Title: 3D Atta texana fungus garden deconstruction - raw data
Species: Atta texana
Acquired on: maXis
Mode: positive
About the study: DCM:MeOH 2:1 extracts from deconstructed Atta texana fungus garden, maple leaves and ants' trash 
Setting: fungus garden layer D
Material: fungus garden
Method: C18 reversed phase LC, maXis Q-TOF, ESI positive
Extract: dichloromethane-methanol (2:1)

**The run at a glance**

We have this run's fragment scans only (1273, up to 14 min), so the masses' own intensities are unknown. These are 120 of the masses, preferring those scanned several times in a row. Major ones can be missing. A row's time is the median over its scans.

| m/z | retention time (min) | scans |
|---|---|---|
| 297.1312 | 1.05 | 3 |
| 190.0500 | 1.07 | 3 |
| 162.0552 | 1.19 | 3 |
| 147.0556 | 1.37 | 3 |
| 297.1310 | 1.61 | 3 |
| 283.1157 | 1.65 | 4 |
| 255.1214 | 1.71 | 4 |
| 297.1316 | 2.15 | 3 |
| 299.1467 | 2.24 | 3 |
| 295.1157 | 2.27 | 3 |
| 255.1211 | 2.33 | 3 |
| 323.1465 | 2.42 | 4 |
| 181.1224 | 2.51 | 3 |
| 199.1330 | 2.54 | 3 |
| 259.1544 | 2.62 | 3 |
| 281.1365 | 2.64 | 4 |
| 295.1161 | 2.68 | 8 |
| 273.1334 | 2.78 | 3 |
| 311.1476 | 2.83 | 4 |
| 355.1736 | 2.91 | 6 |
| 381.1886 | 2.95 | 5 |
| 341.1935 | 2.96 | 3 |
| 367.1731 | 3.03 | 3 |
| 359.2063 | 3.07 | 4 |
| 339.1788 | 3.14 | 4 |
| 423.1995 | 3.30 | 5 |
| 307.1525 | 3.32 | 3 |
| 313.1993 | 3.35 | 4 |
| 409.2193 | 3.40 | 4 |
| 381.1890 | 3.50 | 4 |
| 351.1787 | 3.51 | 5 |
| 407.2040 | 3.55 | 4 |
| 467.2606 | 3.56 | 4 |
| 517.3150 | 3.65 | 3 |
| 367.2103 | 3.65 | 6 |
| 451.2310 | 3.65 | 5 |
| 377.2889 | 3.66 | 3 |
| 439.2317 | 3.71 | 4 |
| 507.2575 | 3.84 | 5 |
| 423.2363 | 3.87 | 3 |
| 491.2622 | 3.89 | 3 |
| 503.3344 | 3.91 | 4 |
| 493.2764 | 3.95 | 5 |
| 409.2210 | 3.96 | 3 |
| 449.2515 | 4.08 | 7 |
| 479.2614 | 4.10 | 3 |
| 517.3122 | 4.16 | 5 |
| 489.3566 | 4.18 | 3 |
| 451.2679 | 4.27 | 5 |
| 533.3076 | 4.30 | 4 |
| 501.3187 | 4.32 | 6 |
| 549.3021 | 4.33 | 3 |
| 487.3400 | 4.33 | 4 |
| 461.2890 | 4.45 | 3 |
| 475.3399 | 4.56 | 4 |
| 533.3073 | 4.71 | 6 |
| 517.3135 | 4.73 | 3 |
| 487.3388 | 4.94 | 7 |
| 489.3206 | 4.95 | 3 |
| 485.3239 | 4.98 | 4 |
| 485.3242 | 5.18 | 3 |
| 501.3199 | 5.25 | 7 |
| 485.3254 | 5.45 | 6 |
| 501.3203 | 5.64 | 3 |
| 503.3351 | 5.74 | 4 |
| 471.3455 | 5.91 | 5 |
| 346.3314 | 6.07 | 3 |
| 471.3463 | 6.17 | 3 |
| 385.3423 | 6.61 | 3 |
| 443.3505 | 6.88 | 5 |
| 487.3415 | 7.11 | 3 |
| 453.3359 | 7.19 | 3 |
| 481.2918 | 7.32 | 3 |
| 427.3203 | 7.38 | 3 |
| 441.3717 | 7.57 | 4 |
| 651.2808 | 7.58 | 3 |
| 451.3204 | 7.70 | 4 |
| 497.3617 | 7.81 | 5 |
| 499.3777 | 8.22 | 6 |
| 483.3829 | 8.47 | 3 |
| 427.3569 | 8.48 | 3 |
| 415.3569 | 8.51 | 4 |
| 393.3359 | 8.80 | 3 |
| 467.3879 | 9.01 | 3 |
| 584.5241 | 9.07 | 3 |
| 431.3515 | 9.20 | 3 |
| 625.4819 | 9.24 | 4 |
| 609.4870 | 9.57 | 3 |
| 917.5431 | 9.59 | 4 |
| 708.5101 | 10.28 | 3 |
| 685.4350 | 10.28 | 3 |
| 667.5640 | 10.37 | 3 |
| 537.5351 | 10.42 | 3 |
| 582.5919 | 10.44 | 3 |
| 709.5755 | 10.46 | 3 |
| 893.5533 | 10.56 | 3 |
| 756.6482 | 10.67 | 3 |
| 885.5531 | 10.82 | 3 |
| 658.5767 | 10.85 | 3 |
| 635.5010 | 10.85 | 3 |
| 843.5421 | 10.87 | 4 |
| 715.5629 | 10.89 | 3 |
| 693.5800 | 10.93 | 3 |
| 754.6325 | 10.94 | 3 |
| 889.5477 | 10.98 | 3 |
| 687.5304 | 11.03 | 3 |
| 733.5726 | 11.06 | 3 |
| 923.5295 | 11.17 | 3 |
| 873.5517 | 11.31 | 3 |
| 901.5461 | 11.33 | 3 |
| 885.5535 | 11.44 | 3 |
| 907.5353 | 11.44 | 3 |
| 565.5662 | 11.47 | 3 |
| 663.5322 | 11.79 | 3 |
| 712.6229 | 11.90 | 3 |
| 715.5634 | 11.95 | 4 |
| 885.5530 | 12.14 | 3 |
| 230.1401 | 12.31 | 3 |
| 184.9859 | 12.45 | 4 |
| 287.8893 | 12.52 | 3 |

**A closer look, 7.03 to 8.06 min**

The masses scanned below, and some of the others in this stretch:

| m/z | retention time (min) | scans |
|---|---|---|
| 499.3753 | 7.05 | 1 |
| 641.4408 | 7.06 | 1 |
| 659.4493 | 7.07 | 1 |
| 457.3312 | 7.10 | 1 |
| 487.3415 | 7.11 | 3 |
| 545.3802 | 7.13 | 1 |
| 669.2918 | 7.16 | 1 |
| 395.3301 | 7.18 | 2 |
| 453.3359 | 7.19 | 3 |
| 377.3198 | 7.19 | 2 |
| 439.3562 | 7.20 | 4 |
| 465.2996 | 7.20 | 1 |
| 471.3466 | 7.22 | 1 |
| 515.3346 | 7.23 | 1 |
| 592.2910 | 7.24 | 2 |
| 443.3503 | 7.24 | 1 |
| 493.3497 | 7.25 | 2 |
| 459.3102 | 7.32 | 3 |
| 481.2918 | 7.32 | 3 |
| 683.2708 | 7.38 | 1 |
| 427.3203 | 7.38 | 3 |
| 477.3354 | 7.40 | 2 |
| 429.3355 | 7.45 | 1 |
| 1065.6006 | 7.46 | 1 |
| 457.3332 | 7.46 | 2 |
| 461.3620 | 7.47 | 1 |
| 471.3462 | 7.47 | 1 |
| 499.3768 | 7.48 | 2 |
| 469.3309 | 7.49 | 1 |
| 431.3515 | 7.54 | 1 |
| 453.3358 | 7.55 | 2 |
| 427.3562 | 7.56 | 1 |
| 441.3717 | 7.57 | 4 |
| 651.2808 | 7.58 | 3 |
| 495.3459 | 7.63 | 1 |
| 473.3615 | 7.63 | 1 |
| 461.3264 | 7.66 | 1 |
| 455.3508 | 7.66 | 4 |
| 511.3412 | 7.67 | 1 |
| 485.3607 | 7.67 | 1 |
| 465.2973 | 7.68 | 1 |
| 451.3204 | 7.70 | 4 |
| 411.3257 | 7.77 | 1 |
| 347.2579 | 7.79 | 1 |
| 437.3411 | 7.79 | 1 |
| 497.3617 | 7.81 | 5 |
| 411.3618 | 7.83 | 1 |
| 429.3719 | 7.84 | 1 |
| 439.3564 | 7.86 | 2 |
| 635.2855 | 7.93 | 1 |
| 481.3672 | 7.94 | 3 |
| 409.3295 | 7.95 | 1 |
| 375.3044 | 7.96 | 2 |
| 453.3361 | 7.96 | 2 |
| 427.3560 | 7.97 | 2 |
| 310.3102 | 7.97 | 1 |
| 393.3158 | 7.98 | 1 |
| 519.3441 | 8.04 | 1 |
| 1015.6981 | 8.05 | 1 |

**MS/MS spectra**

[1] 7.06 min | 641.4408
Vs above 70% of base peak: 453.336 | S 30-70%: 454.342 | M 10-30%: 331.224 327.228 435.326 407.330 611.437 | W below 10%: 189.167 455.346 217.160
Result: Ion C39H61O7+, likely [M+H]+ of C39H60O7; structure open. (p = 0.92). Class: Prenol lipids.
Fragment ions:
- 407.330 C29H43O+
- 435.326 C30H43O2+
- 453.336 C30H45O3+

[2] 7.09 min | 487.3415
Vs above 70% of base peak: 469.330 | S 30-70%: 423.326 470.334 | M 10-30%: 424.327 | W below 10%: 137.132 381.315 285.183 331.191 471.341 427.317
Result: Ion C30H47O5+, likely [M+H]+ of C30H46O5; structure open. (p = 0.96).
Fragment ions:
- 137.132 C10H17+
- 331.191 C20H27O4+
- 381.315 C27H41O+
- 423.326 C29H43O2+ (loss of CH2O2 + H2O)
- 469.330 C30H45O4+ (loss of H2O)

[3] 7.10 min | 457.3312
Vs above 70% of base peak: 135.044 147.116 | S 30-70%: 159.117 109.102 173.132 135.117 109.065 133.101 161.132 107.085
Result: Best ion formula, uncertain: C29H45O4+. (p = 0.82).
Fragment ions:
- 107.085 C8H11+
- 109.065 C7H9O+
- 109.102 C8H13+
- 135.044 C8H7O2+
- 159.117 C12H15+
- 161.132 C12H17+
- 173.132 C13H17+

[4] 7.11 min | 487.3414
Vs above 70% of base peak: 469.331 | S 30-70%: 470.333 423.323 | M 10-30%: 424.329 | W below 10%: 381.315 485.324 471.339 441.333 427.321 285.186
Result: Ion C30H47O5+, likely [M+H]+ of C30H46O5; structure open. (p = 0.96).
Fragment ions:
- 381.315 C27H41O+
- 423.323 C29H43O2+ (loss of CH2O2 + H2O)
- 427.321 C28H43O3+ (loss of C2H4O2)
- 469.331 C30H45O4+ (loss of H2O)

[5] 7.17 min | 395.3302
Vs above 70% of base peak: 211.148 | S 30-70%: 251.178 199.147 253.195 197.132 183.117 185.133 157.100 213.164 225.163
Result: The ion is C28H43O+. (p = 1.00). Class: Steroids and steroid derivatives.
Possible structures (probability):
- Cerevisterol, CC(C)C(C)C=CC(C)C1CCC2C3=CC(O)C4(O)CC(O)CCC4(C)C3CCC21C as [M+H-2H2O]+, p=16%
- ergosta-5,7,22,24(28)-tetraen-3beta-ol, C=C(C=CC(C)C1CCC2C3=CC=C4CC(O)CCC4(C)C3CCC21C)C(C)C as [M+H]+, p=14%
- 2beta,3beta,12alpha-trihydroxyergosta-7,22-diene, CC(C)C(C)C=CC(C)C1CCC2C3=CCC4CC(O)C(O)CC4(C)C3CC(O)C21C as [M+H-2H2O]+, p=6%
- none of these, p=64%
Fragment ions:
- 157.100 C12H13+
- 183.117 C14H15+
- 185.133 C14H17+
- 197.132 C15H17+
- 199.147 C15H19+
- 211.148 C16H19+
- 213.164 C16H21+
- 225.163 C17H21+
- 251.178 C19H23+
- 253.195 C19H25+

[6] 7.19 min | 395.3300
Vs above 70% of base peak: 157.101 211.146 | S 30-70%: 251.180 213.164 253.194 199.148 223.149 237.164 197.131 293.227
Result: The ion is C28H43O+. (p = 1.00). Class: Steroids and steroid derivatives.
Possible structures (probability):
- Cerevisterol, CC(C)C(C)C=CC(C)C1CCC2C3=CC(O)C4(O)CC(O)CCC4(C)C3CCC21C as [M+H-2H2O]+, p=16%
- ergosta-5,7,22,24(28)-tetraen-3beta-ol, C=C(C=CC(C)C1CCC2C3=CC=C4CC(O)CCC4(C)C3CCC21C)C(C)C as [M+H]+, p=14%
- 2beta,3beta,12alpha-trihydroxyergosta-7,22-diene, CC(C)C(C)C=CC(C)C1CCC2C3=CCC4CC(O)C(O)CC4(C)C3CC(O)C21C as [M+H-2H2O]+, p=6%
- none of these, p=64%
Fragment ions:
- 157.101 C12H13+
- 199.148 C15H19+
- 213.164 C16H21+
- 237.164 C18H21+
- 251.180 C19H23+
- 253.194 C19H25+
- 293.227 C22H29+

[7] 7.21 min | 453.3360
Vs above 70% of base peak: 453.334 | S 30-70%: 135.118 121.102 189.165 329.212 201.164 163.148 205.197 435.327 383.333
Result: The ion is C30H45O3+. (p = 1.00).
Fragment ions:
- 163.148 C12H19+
- 201.164 C15H21+
- 329.212 C21H29O3+
- 383.333 C27H43O+ (loss of C3H2O2)
- 435.327 C30H43O2+ (loss of H2O)

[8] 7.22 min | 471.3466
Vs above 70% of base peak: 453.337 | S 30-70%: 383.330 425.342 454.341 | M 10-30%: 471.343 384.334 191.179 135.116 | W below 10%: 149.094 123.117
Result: The ion is C30H47O4+. (p = 0.99).
Fragment ions:
- 123.117 C9H15+
- 191.179 C14H23+
- 383.330 C27H43O+ (loss of C3H4O3)
- 425.342 C29H45O2+ (loss of CH2O2)
- 453.337 C30H45O3+ (loss of H2O)
- 471.343 precursor

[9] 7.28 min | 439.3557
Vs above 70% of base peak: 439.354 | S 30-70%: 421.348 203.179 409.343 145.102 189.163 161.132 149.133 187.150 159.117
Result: The ion is C30H47O2+. (p = 1.00).
Fragment ions:
- 149.133 C11H17+
- 159.117 C12H15+
- 161.132 C12H17+
- 203.179 C15H23+
- 421.348 C30H45O+ (loss of H2O)
- 439.354 precursor

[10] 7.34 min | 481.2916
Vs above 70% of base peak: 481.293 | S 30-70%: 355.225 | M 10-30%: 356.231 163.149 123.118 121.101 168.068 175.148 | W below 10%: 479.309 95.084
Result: The ion is C28H42NaO5+. This ion alone may not settle the call. (p = 0.92).
Fragment ions:
- 123.118 C9H15+
- 163.149 C12H19+
- 175.148 C13H19+
- 355.225 C21H32NaO3+
- 481.293 precursor

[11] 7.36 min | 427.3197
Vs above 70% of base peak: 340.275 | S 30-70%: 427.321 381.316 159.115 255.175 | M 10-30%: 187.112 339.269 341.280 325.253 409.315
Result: The ion is C28H43O3+. (p = 0.97).
Possible structures for C28H42O3 [M+H]+ (probability):
- C=C(C)C(C)C=CC(C)C1CCC2C1(C)CCC1C23C=CC2(CC(O)CCC12C)OO3, p=13%
- none of these, p=87%
Fragment ions:
- 187.112 C13H15O+
- 255.175 C18H23O+
- 325.253 C23H33O+
- 339.269 C24H35O+ (loss of C4H8O2)
- 340.275 C24H36O+•
- 381.316 C27H41O+ (loss of CH2O2)
- 427.321 precursor

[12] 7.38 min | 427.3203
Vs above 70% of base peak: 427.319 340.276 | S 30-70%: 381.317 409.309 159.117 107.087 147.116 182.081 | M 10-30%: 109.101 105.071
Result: The ion is C28H43O3+. (p = 0.99).
Fragment ions:
- 109.101 C8H13+
- 159.117 C12H15+
- 340.276 C24H36O+•
- 409.309 C28H41O2+ (loss of H2O)
- 427.319 precursor

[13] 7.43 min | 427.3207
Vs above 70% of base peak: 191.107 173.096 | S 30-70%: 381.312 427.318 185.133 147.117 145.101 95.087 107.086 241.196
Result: The ion is C28H43O3+. (p = 1.00). Class: Steroids and steroid derivatives.
Fragment ions:
- 173.096 C12H13O+
- 185.133 C14H17+
- 191.107 C12H15O2+
- 241.196 C18H25+
- 427.318 precursor

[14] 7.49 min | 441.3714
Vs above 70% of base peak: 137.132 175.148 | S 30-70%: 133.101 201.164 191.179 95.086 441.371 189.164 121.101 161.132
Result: The ion is C30H49O2+. (p = 1.00). Class: Prenol lipids.
Fragment ions:
- 95.086 C7H11+
- 137.132 C10H17+
- 161.132 C12H17+
- 175.148 C13H19+
- 189.164 C14H21+
- 191.179 C14H23+
- 201.164 C15H21+
- 441.371 precursor

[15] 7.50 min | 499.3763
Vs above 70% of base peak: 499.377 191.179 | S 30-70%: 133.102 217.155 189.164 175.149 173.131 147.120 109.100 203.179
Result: The ion is C32H51O4+. (p = 0.94). Class: Prenol lipids.
Fragment ions:
- 109.100 C8H13+
- 173.131 C13H17+
- 175.149 C13H19+
- 189.164 C14H21+
- 191.179 C14H23+
- 203.179 C15H23+
- 499.377 precursor

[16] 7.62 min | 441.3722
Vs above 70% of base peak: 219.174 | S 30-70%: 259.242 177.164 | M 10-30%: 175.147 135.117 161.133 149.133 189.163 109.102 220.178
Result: Ion C30H49O2+, likely [M+H]+ of C30H48O2; structure open. (p = 0.96).
Fragment ions:
- 109.102 C8H13+
- 149.133 C11H17+
- 161.133 C12H17+
- 175.147 C13H19+
- 177.164 C13H21+
- 189.163 C14H21+
- 219.174 C15H23O+
- 259.242 C19H31+

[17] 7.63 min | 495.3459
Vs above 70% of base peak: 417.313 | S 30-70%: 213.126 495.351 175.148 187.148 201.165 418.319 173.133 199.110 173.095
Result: The ion is C30H48NaO4+. This ion alone may not settle the call. (p = 0.93).
Fragment ions:
- 173.095 C12H13O+
- 175.148 C13H19+
- 187.148 C14H19+
- 213.126 C13H18NaO+
- 417.313 C28H42NaO+ (loss of C2H6O3)
- 418.319 C28H43NaO+•

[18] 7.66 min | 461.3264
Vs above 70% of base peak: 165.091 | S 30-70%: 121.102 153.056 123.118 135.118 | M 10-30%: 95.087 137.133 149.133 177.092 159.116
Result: The ion is C28H45O5+. (p = 0.95).
Fragment ions:
- 123.118 C9H15+
- 137.133 C10H17+
- 149.133 C11H17+
- 159.116 C12H15+
- 165.091 C10H13O2+

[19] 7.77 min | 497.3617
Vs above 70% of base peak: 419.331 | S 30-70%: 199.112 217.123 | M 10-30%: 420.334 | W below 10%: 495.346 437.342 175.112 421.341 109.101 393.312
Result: The ion is C32H49O4+. (p = 1.00).
Fragment ions:
- 109.101 C8H13+
- 175.112 C12H15O+
- 199.112 C14H15O+
- 217.123 C14H17O2+
- 419.331 C30H43O+ (loss of C2H6O3)
- 437.342 C30H45O2+ (loss of C2H4O2)

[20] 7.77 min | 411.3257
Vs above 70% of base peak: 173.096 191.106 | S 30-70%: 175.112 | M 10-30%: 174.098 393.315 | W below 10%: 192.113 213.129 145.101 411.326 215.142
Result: The ion is C28H43O2+. (p = 1.00). Class: Steroids and steroid derivatives.
Fragment ions:
- 173.096 C12H13O+
- 175.112 C12H15O+
- 191.106 C12H15O2+
- 215.142 C15H19O+
- 393.315 C28H41O+ (loss of H2O)
- 411.326 precursor

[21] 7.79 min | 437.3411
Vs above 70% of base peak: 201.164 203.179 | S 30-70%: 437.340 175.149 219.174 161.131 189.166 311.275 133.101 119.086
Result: The ion is C30H45O2+. (p = 0.99). Class: Prenol lipids.
Fragment ions:
- 119.086 C9H11+
- 175.149 C13H19+
- 201.164 C15H21+
- 203.179 C15H23+
- 219.174 C15H23O+
- 437.340 precursor

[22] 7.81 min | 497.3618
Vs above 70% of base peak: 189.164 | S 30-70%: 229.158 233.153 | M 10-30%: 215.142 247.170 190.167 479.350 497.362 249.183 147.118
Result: The ion is C32H49O4+. (p = 1.00).
Fragment ions:
- 189.164 C14H21+
- 215.142 C15H19O+
- 229.158 C16H21O+
- 233.153 C15H21O2+
- 247.170 C16H23O2+
- 479.350 C32H47O3+ (loss of H2O)
- 497.362 precursor

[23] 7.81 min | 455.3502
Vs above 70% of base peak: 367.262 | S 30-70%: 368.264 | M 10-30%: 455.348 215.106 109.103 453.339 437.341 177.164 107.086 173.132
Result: The ion is C30H47O3+. (p = 0.98). Class: Prenol lipids.
Fragment ions:
- 107.086 C8H11+
- 173.132 C13H17+
- 177.164 C13H21+
- 215.106 C14H15O2+
- 367.262 C25H35O2+ (loss of C5H12O)
- 437.341 C30H45O2+ (loss of H2O)
- 455.348 precursor

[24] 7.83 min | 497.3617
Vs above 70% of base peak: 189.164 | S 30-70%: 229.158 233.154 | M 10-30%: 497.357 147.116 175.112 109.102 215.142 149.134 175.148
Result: The ion is C32H49O4+. (p = 1.00).
Fragment ions:
- 175.112 C12H15O+
- 175.148 C13H19+
- 189.164 C14H21+
- 215.142 C15H19O+
- 229.158 C16H21O+
- 233.154 C15H21O2+
- 497.357 precursor

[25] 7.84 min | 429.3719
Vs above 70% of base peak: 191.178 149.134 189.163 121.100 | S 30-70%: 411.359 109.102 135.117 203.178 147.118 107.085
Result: The ion is C29H49O2+. This ion alone may not settle the call.

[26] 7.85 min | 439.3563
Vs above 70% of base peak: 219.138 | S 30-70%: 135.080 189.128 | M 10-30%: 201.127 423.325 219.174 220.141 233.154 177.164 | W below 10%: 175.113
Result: Ion C30H47O2+, likely [M+H]+ of C30H46O2; structure open. (p = 0.88).
Fragment ions:
- 135.080 C9H11O+
- 177.164 C13H21+
- 201.127 C14H17O+
- 219.138 C14H19O2+
- 219.174 C15H23O+
- 233.154 C15H21O2+
- 423.325 C29H43O2+ (loss of CH4)

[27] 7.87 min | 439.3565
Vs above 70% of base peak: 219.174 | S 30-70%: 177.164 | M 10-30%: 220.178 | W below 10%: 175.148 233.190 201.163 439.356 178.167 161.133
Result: The ion is C30H47O2+. (p = 1.00). Class: Prenol lipids.
Fragment ions:
- 161.133 C12H17+
- 175.148 C13H19+
- 177.164 C13H21+
- 201.163 C15H21+
- 219.174 C15H23O+
- 233.190 C16H25O+
- 439.356 precursor

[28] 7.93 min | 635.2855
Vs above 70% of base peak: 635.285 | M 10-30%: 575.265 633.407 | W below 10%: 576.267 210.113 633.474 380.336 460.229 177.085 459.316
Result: Best ion formula, uncertain: C37H39N4O6+. A better scan would help confirm this.

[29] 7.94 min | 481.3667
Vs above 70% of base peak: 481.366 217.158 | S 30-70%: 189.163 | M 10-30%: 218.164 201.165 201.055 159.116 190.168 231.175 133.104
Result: The ion is C32H49O3+. (p = 0.93).
Fragment ions:
- 159.116 C12H15+
- 189.163 C14H21+
- 201.055 C12H9O3+
- 217.158 C15H21O+
- 231.175 C16H23O+
- 481.366 precursor

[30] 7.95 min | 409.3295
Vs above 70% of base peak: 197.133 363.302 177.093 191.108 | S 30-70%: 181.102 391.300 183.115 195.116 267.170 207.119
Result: Best ion formula, uncertain: C25H45O4+. A better scan would help confirm this. Some main peaks are unassigned, so the spectrum may be mixed.

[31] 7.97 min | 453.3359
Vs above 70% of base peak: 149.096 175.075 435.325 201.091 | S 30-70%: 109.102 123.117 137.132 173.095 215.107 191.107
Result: The ion is C30H45O3+. (p = 1.00).
Fragment ions:
- 123.117 C9H15+
- 137.132 C10H17+
- 149.096 C10H13O+
- 173.095 C12H13O+
- 175.075 C11H11O2+
- 191.107 C12H15O2+
- 201.091 C13H13O2+
- 215.107 C14H15O2+
- 435.325 C30H43O2+ (loss of H2O)

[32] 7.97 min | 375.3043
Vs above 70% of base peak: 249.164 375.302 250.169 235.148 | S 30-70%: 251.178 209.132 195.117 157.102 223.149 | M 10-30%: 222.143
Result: Best ion formula, uncertain: C28H39+. A better scan would help confirm this. (p = 0.76).
Fragment ions:
- 195.117 C15H15+
- 209.132 C16H17+
- 223.149 C17H19+
- 235.148 C18H19+
- 249.164 C19H21+
- 375.302 precursor

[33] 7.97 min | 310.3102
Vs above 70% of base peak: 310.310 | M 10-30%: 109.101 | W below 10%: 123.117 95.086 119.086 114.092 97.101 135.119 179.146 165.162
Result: Best ion formula, uncertain: C20H40NO+.

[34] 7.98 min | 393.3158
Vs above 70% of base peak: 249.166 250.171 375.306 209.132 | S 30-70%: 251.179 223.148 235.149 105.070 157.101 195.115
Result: Best ion formula, uncertain: C28H41O+. (p = 0.51).
Fragment ions:
- 105.070 C8H9+
- 157.101 C12H13+
- 209.132 C16H17+
- 223.148 C17H19+
- 250.171 C19H22+•
- 251.179 C19H23+
- 375.306 C28H39+ (loss of H2O)

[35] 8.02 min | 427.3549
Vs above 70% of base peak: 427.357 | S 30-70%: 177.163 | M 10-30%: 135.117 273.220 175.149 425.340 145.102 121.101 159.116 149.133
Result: The ion is C29H47O2+. (p = 1.00). Class: Prenol lipids.
Fragment ions:
- 149.133 C11H17+
- 159.116 C12H15+
- 175.149 C13H19+
- 177.163 C13H21+
- 273.220 C19H29O+
- 427.357 precursor

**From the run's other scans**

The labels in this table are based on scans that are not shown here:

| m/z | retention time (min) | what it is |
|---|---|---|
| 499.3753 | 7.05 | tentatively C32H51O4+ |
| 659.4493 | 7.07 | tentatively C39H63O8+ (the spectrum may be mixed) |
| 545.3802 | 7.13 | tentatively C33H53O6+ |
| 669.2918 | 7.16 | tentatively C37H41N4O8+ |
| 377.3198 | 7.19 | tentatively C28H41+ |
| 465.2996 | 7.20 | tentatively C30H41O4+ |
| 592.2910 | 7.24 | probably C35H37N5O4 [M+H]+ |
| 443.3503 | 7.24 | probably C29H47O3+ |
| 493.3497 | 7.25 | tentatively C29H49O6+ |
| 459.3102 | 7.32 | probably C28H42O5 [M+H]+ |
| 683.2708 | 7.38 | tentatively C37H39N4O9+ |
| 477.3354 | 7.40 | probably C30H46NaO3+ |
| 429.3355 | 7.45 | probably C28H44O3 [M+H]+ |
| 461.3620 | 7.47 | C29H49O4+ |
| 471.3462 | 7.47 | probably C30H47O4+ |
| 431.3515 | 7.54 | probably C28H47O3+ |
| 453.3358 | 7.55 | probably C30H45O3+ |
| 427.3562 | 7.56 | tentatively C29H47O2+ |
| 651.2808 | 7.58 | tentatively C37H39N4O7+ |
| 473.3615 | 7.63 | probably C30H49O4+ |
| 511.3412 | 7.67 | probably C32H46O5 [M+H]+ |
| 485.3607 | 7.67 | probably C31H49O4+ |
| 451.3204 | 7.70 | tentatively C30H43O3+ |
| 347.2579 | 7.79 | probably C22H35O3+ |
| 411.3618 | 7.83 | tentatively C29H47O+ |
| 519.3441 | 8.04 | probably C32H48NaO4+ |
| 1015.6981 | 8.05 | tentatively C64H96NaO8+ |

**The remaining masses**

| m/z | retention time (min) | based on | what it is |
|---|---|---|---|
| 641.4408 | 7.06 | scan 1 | probably C39H60O7 [M+H]+ |
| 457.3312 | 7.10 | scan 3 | tentatively C29H45O4+ |
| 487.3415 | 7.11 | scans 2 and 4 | probably C30H46O5 [M+H]+ |
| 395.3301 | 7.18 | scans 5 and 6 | C28H43O+ |
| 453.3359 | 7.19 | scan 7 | C30H45O3+ |
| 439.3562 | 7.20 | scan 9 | C30H47O2+ |
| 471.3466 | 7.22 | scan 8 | C30H47O4+ |
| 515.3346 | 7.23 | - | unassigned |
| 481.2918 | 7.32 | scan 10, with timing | probably [M+Na]+ of the molecule that gives 459.3102 (C28H42O5) |
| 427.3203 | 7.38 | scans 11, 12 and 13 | C28H43O3+ |
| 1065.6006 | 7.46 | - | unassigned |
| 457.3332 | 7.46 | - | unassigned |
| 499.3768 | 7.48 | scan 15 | C32H51O4+ |
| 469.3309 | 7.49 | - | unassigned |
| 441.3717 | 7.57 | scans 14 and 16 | probably C30H48O2 [M+H]+ |
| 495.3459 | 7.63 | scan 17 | probably C30H48NaO4+ |
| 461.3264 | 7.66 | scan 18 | C28H45O5+ |
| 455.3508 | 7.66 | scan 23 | C30H47O3+ |
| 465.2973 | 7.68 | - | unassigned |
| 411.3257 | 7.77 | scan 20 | C28H43O2+ |
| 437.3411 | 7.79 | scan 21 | C30H45O2+ |
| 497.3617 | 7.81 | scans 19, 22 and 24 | C32H49O4+ |
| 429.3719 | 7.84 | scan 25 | probably C29H49O2+ |
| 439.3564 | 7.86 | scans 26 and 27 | probably C30H46O2 [M+H]+ |
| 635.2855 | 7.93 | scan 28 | tentatively C37H39N4O6+ |
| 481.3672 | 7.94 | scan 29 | C32H49O3+ |
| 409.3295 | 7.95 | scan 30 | tentatively C25H45O4+ (the spectrum may be mixed) |
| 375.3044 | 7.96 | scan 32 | tentatively C28H39+ |
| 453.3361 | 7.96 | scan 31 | C30H45O3+ |
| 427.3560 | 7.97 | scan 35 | C29H47O2+ |
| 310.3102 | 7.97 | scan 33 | tentatively C20H40NO+ |
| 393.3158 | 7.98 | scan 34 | tentatively C28H41O+ |

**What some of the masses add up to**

- At 7.32 min, 2 masses probably come from one molecule, C28H42O5: 459.3102 [M+H]+ and 481.2918 [M+Na]+.